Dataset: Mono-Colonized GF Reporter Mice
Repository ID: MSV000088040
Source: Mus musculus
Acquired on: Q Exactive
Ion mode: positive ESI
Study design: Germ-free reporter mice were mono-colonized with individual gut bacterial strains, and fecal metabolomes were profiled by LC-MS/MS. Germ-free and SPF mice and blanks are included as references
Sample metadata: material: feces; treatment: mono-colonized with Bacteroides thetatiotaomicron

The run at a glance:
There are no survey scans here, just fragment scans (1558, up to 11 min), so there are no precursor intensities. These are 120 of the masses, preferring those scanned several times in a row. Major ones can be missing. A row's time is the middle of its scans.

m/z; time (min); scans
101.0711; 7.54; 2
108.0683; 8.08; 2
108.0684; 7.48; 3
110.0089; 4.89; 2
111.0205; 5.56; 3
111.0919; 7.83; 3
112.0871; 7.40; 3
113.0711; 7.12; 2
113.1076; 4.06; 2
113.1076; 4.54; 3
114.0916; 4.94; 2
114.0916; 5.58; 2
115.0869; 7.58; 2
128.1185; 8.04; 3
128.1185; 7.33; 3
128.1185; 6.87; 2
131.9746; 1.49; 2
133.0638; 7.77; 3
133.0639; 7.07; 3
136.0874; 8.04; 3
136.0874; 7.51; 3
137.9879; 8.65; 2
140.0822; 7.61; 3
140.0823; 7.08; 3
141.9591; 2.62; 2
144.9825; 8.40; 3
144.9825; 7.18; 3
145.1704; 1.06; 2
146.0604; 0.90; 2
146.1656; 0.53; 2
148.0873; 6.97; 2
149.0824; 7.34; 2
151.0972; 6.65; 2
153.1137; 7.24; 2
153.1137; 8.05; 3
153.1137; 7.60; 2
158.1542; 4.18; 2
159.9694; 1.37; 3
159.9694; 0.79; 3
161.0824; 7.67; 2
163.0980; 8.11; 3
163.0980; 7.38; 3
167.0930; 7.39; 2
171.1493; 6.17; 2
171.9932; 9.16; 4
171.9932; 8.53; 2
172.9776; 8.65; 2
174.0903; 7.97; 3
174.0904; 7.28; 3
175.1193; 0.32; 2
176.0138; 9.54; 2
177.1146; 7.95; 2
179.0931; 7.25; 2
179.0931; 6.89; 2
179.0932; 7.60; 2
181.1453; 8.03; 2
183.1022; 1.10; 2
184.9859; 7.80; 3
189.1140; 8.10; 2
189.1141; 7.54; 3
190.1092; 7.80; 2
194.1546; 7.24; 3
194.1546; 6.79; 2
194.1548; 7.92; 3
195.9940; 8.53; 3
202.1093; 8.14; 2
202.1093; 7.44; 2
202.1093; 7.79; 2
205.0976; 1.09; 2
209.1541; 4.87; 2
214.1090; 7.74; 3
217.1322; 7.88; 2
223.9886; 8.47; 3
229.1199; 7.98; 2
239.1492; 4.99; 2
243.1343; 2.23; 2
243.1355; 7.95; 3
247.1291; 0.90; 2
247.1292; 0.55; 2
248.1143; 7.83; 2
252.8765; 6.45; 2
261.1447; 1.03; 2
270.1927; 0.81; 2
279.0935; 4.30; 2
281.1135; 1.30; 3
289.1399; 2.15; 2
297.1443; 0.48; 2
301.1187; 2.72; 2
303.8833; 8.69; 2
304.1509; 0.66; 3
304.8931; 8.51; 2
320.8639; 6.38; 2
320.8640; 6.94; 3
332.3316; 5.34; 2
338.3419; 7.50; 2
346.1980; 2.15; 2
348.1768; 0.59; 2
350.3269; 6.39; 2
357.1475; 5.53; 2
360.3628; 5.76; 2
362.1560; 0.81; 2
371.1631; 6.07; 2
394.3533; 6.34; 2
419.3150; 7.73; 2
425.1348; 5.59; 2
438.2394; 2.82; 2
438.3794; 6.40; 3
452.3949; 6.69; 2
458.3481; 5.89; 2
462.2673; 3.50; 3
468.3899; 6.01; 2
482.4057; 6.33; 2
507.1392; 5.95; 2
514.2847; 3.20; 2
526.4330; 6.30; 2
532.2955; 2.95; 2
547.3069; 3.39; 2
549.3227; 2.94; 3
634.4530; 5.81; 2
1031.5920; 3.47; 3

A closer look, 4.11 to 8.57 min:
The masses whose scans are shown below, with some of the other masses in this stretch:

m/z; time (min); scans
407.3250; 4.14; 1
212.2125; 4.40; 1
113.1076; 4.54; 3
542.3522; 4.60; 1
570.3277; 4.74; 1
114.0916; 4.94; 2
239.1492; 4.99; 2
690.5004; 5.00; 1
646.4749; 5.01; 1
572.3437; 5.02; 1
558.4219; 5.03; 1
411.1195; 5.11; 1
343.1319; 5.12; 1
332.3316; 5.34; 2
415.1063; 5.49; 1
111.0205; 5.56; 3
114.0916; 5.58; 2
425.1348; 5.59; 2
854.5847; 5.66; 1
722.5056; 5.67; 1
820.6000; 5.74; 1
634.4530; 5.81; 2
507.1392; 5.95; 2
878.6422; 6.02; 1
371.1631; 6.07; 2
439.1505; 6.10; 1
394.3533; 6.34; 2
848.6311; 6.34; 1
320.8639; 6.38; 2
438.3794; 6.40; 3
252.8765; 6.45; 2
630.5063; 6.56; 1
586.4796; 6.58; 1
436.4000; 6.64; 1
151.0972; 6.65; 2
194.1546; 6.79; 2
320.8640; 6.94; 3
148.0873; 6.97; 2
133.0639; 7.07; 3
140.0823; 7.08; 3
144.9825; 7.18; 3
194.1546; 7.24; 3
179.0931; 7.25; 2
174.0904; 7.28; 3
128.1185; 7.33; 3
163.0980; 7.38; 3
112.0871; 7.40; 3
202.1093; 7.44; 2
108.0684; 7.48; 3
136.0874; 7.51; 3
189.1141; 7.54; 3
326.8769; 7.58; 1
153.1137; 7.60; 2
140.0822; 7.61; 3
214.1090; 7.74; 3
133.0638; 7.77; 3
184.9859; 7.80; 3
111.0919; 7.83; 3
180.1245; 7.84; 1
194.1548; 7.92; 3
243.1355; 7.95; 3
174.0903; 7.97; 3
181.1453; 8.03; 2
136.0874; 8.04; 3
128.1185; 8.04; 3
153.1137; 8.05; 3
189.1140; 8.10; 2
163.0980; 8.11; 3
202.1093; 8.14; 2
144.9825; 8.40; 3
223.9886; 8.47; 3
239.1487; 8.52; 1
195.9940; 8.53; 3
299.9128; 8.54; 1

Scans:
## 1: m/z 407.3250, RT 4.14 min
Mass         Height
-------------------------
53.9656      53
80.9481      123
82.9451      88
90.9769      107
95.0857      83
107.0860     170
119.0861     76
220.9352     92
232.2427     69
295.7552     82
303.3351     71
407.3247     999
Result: The ion is C22H44N2NaO3+. Another ion of the same compound would help confirm this.

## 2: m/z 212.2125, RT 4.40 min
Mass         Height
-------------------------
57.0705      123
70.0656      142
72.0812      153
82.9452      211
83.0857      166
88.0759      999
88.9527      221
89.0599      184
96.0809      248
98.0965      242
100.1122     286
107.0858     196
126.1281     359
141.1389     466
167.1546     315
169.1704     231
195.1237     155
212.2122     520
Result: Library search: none. No confident formula. Neutral losses: C2H7N to 167.1546. By mass alone: 169.1704 C10H21N2+, 167.1546 C10H19N2+, 141.1389 C8H17N2+, 126.1281 C8H16N+, 100.1122 C6H14N+, 98.0965 C6H12N+, 96.0809 C6H10N+, 83.0857 C6H11+, 72.0812 C4H10N+, 70.0656 C4H8N+, 57.0705 C4H9+.

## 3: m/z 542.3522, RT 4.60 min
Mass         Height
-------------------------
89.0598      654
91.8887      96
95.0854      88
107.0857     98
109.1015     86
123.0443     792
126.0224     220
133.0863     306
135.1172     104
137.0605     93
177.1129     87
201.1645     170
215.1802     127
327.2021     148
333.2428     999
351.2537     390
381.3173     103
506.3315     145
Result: Best ion formula, uncertain: C29H52NO6S+.
Peak formulas, by exact mass: 95.0854 = C7H11+; 107.0857 = C8H11+; 109.1015 = C8H13+; 123.0443 = C7H7O2+; 126.0224 = C2H8NO3S+; 135.1172 = C10H15+; 137.0605 = C8H9O2+; 201.1645 = C15H21+; 215.1802 = C16H23+; 333.2428 = C21H33O3+; 351.2537 = C21H35O4+ (loss of C8H17NO2S); 381.3173 = C27H41O+; 506.3315 = C29H48NO4S+ (loss of 2 H2O)
Structure candidates for C29H51NO6S [M+H]+, most likely first: 3alpha,7alpha-dihydroxy-5beta-cholestan-26-oyl taurine, CC(CCCC(C)C1CCC2C3C(O)CC4CC(O)CCC4(C)C3CCC12C)C(=O)NCCS(=O)(=O)O: 0.22; other: 0.78

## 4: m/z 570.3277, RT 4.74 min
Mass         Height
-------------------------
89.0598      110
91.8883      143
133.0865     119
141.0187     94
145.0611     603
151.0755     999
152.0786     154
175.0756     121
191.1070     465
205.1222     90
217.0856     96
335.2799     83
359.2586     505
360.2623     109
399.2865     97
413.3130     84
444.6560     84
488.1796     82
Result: C29H48NO10+; most likely C29H44O10 as [M+NH4]+. No structure assigned.
Peak formulas, by exact mass: 89.0598 = C4H9O2+; 133.0865 = C6H13O3+; 141.0187 = C6H5O4+; 151.0755 = C9H11O2+; 175.0756 = C11H11O2+; 191.1070 = C12H15O2+; 205.1222 = C13H17O2+; 217.0856 = C13H13O3+; 335.2799 = C18H39O5+; 359.2586 = C23H35O3+

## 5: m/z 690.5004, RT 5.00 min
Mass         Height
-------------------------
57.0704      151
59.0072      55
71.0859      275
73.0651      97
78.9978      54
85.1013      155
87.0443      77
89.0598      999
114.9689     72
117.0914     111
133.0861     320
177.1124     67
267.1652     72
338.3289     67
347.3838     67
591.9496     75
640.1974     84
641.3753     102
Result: Tentatively CCCCCCCCCOCCOCCOCCOCCOCCOCCOCCOCCOCCOCCOCCOCCO (C33H68O13, [M+NH4]+).
Peak formulas, by exact mass: 57.0704 = C4H9+; 71.0859 = C5H11+; 73.0651 = C4H9O+; 85.1013 = C6H13+; 87.0443 = C4H7O2+; 89.0598 = C4H9O2+; 117.0914 = C6H13O2+; 133.0861 = C6H13O3+; 177.1124 = C8H17O4+
Structure candidates for C33H68O13 [M+NH4]+, most likely first: CCCCCCCCCOCCOCCOCCOCCOCCOCCOCCOCCOCCOCCOCCOCCO: 0.50; other: 0.50

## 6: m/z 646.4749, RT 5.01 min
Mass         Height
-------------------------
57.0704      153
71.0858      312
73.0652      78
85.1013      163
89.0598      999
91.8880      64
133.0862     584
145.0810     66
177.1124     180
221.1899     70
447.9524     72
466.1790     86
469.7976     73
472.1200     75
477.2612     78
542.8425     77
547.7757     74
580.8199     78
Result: C31H68NO12+; most likely C31H64O12 as [M+NH4]+. No structure assigned.
Peak formulas, by exact mass: 57.0704 = C4H9+; 71.0858 = C5H11+; 73.0652 = C4H9O+; 85.1013 = C6H13+; 89.0598 = C4H9O2+; 133.0862 = C6H13O3+; 177.1124 = C8H17O4+; 221.1899 = C15H25O+
Structure candidates for C31H64O12 [M+NH4]+, most likely first: CCCCCCCCCOCCOCCOCCOCCOCCOCCOCCOCCOCCOCCOCCO: 0.46; other: 0.54

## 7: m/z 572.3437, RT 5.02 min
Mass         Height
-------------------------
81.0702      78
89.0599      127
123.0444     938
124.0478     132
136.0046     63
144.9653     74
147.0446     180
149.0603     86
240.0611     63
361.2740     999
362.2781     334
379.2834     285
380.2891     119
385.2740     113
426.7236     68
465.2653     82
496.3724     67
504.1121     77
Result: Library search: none. No confident formula. By mass alone: 123.0444 C7H7O2+, 89.0599 C4H9O2+, 81.0702 C6H9+.

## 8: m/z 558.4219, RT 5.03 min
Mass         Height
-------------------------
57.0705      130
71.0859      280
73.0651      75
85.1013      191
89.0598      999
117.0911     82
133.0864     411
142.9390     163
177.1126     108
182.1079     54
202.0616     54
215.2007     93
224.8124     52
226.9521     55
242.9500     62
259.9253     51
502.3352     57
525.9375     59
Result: Tentatively CCCCCCCCCOCCOCCOCCOCCOCCOCCOCCOCCOCCO (C27H56O10, [M+NH4]+).
Peak formulas, by exact mass: 57.0705 = C4H9+; 71.0859 = C5H11+; 73.0651 = C4H9O+; 85.1013 = C6H13+; 89.0598 = C4H9O2+; 117.0911 = C6H13O2+; 133.0864 = C6H13O3+; 177.1126 = C8H17O4+; 215.2007 = C13H27O2+
Structure candidates for C27H56O10 [M+NH4]+, most likely first: CCCCCCCCCOCCOCCOCCOCCOCCOCCOCCOCCOCCO: 0.52; other: 0.48

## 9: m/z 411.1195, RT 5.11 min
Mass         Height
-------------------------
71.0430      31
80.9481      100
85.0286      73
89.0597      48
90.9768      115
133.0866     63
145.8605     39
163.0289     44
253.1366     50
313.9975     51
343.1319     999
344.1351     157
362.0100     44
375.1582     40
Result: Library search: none. No confident formula. By mass alone: 133.0866 C6H13O3+, 85.0286 C4H5O2+.

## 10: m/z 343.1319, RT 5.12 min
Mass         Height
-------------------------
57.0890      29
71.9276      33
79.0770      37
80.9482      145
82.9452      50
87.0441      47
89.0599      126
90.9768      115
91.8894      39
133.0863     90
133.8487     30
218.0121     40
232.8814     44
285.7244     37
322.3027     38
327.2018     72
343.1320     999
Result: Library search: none. No confident formula. By mass alone: 133.0863 C6H13O3+, 89.0599 C4H9O2+, 87.0441 C4H7O2+. Possible markers: 133.0863 (polyethylene glycol unit), 89.0599 (polyethylene glycol unit).

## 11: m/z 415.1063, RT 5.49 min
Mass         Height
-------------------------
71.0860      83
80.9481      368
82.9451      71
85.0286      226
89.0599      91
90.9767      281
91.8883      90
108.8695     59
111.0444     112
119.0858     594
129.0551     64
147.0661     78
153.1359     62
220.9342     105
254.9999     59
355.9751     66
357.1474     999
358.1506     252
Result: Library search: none. No confident formula. By mass alone: 129.0551 C6H9O3+, 119.0858 C9H11+, 111.0444 C6H7O2+, 89.0599 C4H9O2+, 85.0286 C4H5O2+, 71.0860 C5H11+.

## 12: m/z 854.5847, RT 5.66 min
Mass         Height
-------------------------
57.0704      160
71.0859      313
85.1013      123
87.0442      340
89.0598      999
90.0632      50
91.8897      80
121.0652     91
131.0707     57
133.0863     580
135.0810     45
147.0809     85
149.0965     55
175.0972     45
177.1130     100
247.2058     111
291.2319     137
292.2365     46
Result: [M+NH4]+ of C43H80O15; a weak lead is CCCCCCCCCc1ccc(OCCOCCOCCOCCOCCOCCOCCOCCOCCOCCOCCOCCOCCOCCO)cc1 or something close to it. Likely class: Phenol ethers.
Peak formulas, by exact mass: 57.0704 = C4H9+; 71.0859 = C5H11+; 85.1013 = C6H13+; 87.0442 = C4H7O2+; 89.0598 = C4H9O2+; 121.0652 = C8H9O+; 131.0707 = C6H11O3+; 133.0863 = C6H13O3+; 135.0810 = C9H11O+; 147.0809 = C10H11O+; 149.0965 = C10H13O+; 175.0972 = C8H15O4+; 177.1130 = C8H17O4+; 247.2058 = C17H27O+; 291.2319 = C19H31O2+
Structure candidates for C43H80O15 [M+NH4]+, most likely first: CCCCCCCCCc1ccc(OCCOCCOCCOCCOCCOCCOCCOCCOCCOCCOCCOCCOCCOCCO)cc1: 0.33; CCC(C)CCC(CC)c1ccc(OCCOCCOCCOCCOCCOCCOCCOCCOCCOCCOCCOCCOCCOCCO)cc1: 0.06; CCCCCCC(C)(C)c1ccc(OCCOCCOCCOCCOCCOCCOCCOCCOCCOCCOCCOCCOCCOCCO)cc1: 0.04; other: 0.57

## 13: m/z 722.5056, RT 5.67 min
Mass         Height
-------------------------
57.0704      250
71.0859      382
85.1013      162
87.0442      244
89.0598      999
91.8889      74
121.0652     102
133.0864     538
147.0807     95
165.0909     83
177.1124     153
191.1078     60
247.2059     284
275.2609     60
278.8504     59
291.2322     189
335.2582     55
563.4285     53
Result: [M+NH4]+ of C37H68O12; a weak lead is CCCCCCCCCc1ccc(OCCOCCOCCOCCOCCOCCOCCOCCOCCOCCOCCO)cc1 or something close to it.
Peak formulas, by exact mass: 57.0704 = C4H9+; 71.0859 = C5H11+; 85.1013 = C6H13+; 87.0442 = C4H7O2+; 89.0598 = C4H9O2+; 121.0652 = C8H9O+; 133.0864 = C6H13O3+; 147.0807 = C10H11O+; 165.0909 = C10H13O2+; 177.1124 = C8H17O4+; 191.1078 = C12H15O2+; 247.2059 = C17H27O+; 291.2322 = C19H31O2+; 335.2582 = C21H35O3+
Structure candidates for C37H68O12 [M+NH4]+, most likely first: CCCCCCCCCc1ccc(OCCOCCOCCOCCOCCOCCOCCOCCOCCOCCOCCO)cc1: 0.37; CCCCCCC(C)(C)c1ccc(OCCOCCOCCOCCOCCOCCOCCOCCOCCOCCOCCO)cc1: 0.11; CCC(C)CCC(CC)c1ccc(OCCOCCOCCOCCOCCOCCOCCOCCOCCOCCOCCO)cc1: 0.06; other: 0.46

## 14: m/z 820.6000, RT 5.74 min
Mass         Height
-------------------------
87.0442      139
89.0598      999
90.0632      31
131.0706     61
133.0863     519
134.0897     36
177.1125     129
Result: [M+NH4]+ of C40H82O15; a weak lead is CCCCCCCCCCCCOCCOCCOCCOCCOCCOCCOCCOCCOCCOCCOCCOCCOCCOCCO or something close to it.
Peak formulas, by exact mass: 87.0442 = C4H7O2+; 89.0598 = C4H9O2+; 131.0706 = C6H11O3+; 133.0863 = C6H13O3+; 177.1125 = C8H17O4+

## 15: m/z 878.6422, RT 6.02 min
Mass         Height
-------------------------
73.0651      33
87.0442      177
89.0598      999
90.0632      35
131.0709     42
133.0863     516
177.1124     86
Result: Best ion formula, uncertain: C43H92NO16+.
Peak formulas, by exact mass: 87.0442 = C4H7O2+; 89.0598 = C4H9O2+; 131.0709 = C6H11O3+; 133.0863 = C6H13O3+; 177.1124 = C8H17O4+
Structure candidates for C43H88O16 [M+NH4]+, most likely first: CCCCCCCCCCCCCOCCOCCOCCOCCOCCOCCOCCOCCOCCOCCOCCOCCOCCOCCOCCO: 0.34; other: 0.66

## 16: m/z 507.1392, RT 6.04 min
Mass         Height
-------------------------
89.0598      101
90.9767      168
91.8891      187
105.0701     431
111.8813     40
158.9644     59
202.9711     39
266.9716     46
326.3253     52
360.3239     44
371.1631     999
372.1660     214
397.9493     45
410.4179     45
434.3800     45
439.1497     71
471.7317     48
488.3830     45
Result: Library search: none. No confident formula. By mass alone: 105.0701 C8H9+, 89.0598 C4H9O2+.

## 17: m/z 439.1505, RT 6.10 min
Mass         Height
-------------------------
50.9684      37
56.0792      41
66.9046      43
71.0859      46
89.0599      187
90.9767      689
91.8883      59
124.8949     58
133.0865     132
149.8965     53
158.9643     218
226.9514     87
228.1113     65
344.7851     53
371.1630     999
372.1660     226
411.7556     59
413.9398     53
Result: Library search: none. No confident formula. By mass alone: 133.0865 C6H13O3+, 89.0599 C4H9O2+. Possible markers: 89.0599 (polyethylene glycol unit).

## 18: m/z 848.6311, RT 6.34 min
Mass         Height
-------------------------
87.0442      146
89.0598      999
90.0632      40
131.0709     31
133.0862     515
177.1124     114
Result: C42H90NO15+; most likely C42H86O15 as [M+NH4]+. No structure assigned. Likely class: Organooxygen compounds.
Peak formulas, by exact mass: 87.0442 = C4H7O2+; 89.0598 = C4H9O2+; 133.0862 = C6H13O3+; 177.1124 = C8H17O4+
Structure candidates for C42H86O15 [M+NH4]+, most likely first: CCCCCCCCCCCCCCOCCOCCOCCOCCOCCOCCOCCOCCOCCOCCOCCOCCOCCOCCO: 0.47; other: 0.53

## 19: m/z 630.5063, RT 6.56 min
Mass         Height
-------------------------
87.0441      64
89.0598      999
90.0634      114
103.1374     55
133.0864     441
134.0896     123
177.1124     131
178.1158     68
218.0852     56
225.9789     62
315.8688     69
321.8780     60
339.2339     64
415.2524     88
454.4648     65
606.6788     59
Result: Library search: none. No confident formula. By mass alone: 133.0864 C6H13O3+, 89.0598 C4H9O2+, 87.0441 C4H7O2+. Possible markers: 133.0864 (polyethylene glycol unit), 89.0598 (polyethylene glycol unit).

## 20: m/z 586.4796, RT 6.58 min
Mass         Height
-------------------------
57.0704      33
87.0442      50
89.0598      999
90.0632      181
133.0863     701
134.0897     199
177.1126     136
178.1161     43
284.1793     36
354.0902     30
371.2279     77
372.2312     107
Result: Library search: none. No confident formula. By mass alone: 133.0863 C6H13O3+, 89.0598 C4H9O2+. Possible markers: 133.0863 (polyethylene glycol unit), 89.0598 (polyethylene glycol unit).

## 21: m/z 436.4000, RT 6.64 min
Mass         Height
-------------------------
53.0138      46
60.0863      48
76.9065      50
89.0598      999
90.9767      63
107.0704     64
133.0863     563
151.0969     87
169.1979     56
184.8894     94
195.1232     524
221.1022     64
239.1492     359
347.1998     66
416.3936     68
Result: [M+NH4]+ of C24H50O5; a weak lead is 2-[2-[2-(2-hexadecoxyethoxy)ethoxy]ethoxy]ethanol, CCCCCCCCCCCCCCCCOCCOCCOCCOCCO or something close to it.
Peak formulas, by exact mass: 107.0704 = C4H11O3+; 151.0969 = C6H15O4+; 195.1232 = C8H19O5+

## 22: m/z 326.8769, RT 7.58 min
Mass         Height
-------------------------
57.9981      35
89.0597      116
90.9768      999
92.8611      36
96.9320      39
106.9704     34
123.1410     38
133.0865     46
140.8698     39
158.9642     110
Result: Reads as inorganic or metal-containing ion.

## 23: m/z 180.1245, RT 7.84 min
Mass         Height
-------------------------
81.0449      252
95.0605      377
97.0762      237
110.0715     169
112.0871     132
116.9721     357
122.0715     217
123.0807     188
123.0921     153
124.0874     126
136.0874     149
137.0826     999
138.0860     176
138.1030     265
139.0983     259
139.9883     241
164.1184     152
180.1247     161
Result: Best ion formula, uncertain: C8H14N5+.
Peak formulas, by exact mass: 81.0449 = C4H5N2+ (loss of C4H9N3); 95.0605 = C5H7N2+ (loss of C3H7N3); 97.0762 = C5H9N2+ (loss of C3H5N3); 110.0715 = C5H8N3+ (loss of C3H6N2); 112.0871 = C5H10N3+ (loss of C3H4N2); 122.0715 = C6H8N3+ (loss of C2H6N2); 123.0921 = C7H11N2+ (loss of CH3N3); 124.0874 = C6H10N3+ (loss of C2H4N2); 136.0874 = C7H10N3+ (loss of CH4N2); 137.0826 = C6H9N4+ (loss of C2H5N); 138.1030 = C7H12N3+ (loss of CH2N2); 139.0983 = C6H11N4+ (loss of C2H3N); 180.1247 = C8H14N5+ (precursor)

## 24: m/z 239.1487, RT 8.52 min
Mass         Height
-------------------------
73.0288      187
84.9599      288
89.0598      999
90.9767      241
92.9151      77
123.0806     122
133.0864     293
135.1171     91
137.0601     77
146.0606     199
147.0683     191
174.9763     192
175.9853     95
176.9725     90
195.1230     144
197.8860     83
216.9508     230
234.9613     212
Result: Likely pentaethylene glycol, OCCOCCOCCOCCOCCO or a close isomer (C10H22O6, [M+H]+).
Peak formulas, by exact mass: 73.0288 = C3H5O2+; 89.0598 = C4H9O2+ (loss of C6H14O4); 123.0806 = C8H11O+; 133.0864 = C6H13O3+ (loss of C4H10O3); 137.0601 = C8H9O2+; 195.1230 = C8H19O5+ (loss of C2H4O)
Structure candidates for C10H22O6 [M+H]+, most likely first: pentaethylene glycol, OCCOCCOCCOCCOCCO: 0.44; other: 0.56

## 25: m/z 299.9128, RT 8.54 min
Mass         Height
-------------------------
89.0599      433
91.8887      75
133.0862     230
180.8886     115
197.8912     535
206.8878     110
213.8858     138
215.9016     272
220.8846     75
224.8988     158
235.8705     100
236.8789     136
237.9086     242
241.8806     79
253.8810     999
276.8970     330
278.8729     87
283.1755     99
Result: Reads as inorganic or metal-containing ion.

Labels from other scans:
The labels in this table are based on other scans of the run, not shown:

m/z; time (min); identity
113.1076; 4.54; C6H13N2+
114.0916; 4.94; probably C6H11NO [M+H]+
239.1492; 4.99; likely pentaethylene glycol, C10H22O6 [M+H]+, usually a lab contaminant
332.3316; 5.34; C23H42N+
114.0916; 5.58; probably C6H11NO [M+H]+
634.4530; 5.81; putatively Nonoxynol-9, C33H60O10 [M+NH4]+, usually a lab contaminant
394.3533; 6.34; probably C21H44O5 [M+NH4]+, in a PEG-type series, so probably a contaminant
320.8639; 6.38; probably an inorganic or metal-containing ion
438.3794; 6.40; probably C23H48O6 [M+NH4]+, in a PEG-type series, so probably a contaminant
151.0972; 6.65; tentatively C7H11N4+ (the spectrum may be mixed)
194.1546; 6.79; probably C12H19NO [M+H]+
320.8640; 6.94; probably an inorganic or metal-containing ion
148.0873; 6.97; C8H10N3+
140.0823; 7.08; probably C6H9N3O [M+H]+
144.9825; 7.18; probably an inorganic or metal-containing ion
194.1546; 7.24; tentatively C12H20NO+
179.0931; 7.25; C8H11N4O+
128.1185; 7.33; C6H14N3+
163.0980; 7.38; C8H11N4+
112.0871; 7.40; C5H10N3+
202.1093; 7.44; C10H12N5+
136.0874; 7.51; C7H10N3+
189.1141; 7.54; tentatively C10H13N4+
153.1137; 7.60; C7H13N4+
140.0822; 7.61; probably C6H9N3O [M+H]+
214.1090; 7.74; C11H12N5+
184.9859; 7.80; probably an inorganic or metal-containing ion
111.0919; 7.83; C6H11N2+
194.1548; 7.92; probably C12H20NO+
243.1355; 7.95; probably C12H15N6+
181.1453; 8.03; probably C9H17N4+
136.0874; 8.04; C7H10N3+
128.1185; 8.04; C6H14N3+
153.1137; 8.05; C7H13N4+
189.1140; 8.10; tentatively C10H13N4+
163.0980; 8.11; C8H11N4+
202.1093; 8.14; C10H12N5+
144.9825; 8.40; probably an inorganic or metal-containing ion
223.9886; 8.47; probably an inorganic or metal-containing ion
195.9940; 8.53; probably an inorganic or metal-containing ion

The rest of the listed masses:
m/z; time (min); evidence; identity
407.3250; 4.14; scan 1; probably C22H44N2NaO3+
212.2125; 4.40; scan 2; not assigned
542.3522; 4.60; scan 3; tentatively C29H52NO6S+
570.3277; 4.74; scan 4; probably C29H44O10 [M+NH4]+
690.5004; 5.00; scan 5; tentatively CCCCCCCCCOCCOCCOCCOCCOCCOCCOCCOCCOCCOCCOCCOCCO, C33H68O13 [M+NH4]+, usually a lab contaminant
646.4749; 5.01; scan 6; probably C31H64O12 [M+NH4]+, in a PEG-type series, so probably a contaminant
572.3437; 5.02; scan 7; not assigned
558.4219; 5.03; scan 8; tentatively CCCCCCCCCOCCOCCOCCOCCOCCOCCOCCOCCOCCO, C27H56O10 [M+NH4]+, usually a lab contaminant
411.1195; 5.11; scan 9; not assigned
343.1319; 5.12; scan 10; not assigned
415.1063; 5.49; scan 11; not assigned
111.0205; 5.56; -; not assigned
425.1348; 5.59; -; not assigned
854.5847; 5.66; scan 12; tentatively CCCCCCCCCc1ccc(OCCOCCOCCOCCOCCOCCOCCOCCOCCOCCOCCOCCOCCOCCO)cc1 or an isomer, C43H80O15 [M+NH4]+, usually a lab contaminant
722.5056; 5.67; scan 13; tentatively CCCCCCCCCc1ccc(OCCOCCOCCOCCOCCOCCOCCOCCOCCOCCOCCO)cc1 or an isomer, C37H68O12 [M+NH4]+, usually a lab contaminant
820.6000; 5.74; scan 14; tentatively CCCCCCCCCCCCOCCOCCOCCOCCOCCOCCOCCOCCOCCOCCOCCOCCOCCOCCO or an isomer, C40H82O15 [M+NH4]+, usually a lab contaminant
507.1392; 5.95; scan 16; not assigned
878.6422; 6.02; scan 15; tentatively C43H92NO16+
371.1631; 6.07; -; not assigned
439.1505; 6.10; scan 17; not assigned
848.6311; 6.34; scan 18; probably C42H86O15 [M+NH4]+, in a PEG-type series, so probably a contaminant
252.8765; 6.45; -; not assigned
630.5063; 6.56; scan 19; not assigned
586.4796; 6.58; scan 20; not assigned
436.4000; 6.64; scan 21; tentatively 2-[2-[2-(2-hexadecoxyethoxy)ethoxy]ethoxy]ethanol or an isomer, C24H50O5 [M+NH4]+, usually a lab contaminant
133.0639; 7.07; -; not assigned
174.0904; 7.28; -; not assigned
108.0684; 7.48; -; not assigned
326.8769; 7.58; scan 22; probably an inorganic or metal-containing ion
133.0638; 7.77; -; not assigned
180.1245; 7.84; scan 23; tentatively C8H14N5+
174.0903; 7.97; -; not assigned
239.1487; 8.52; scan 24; likely pentaethylene glycol or an isomer, C10H22O6 [M+H]+, usually a lab contaminant
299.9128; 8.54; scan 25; probably an inorganic or metal-containing ion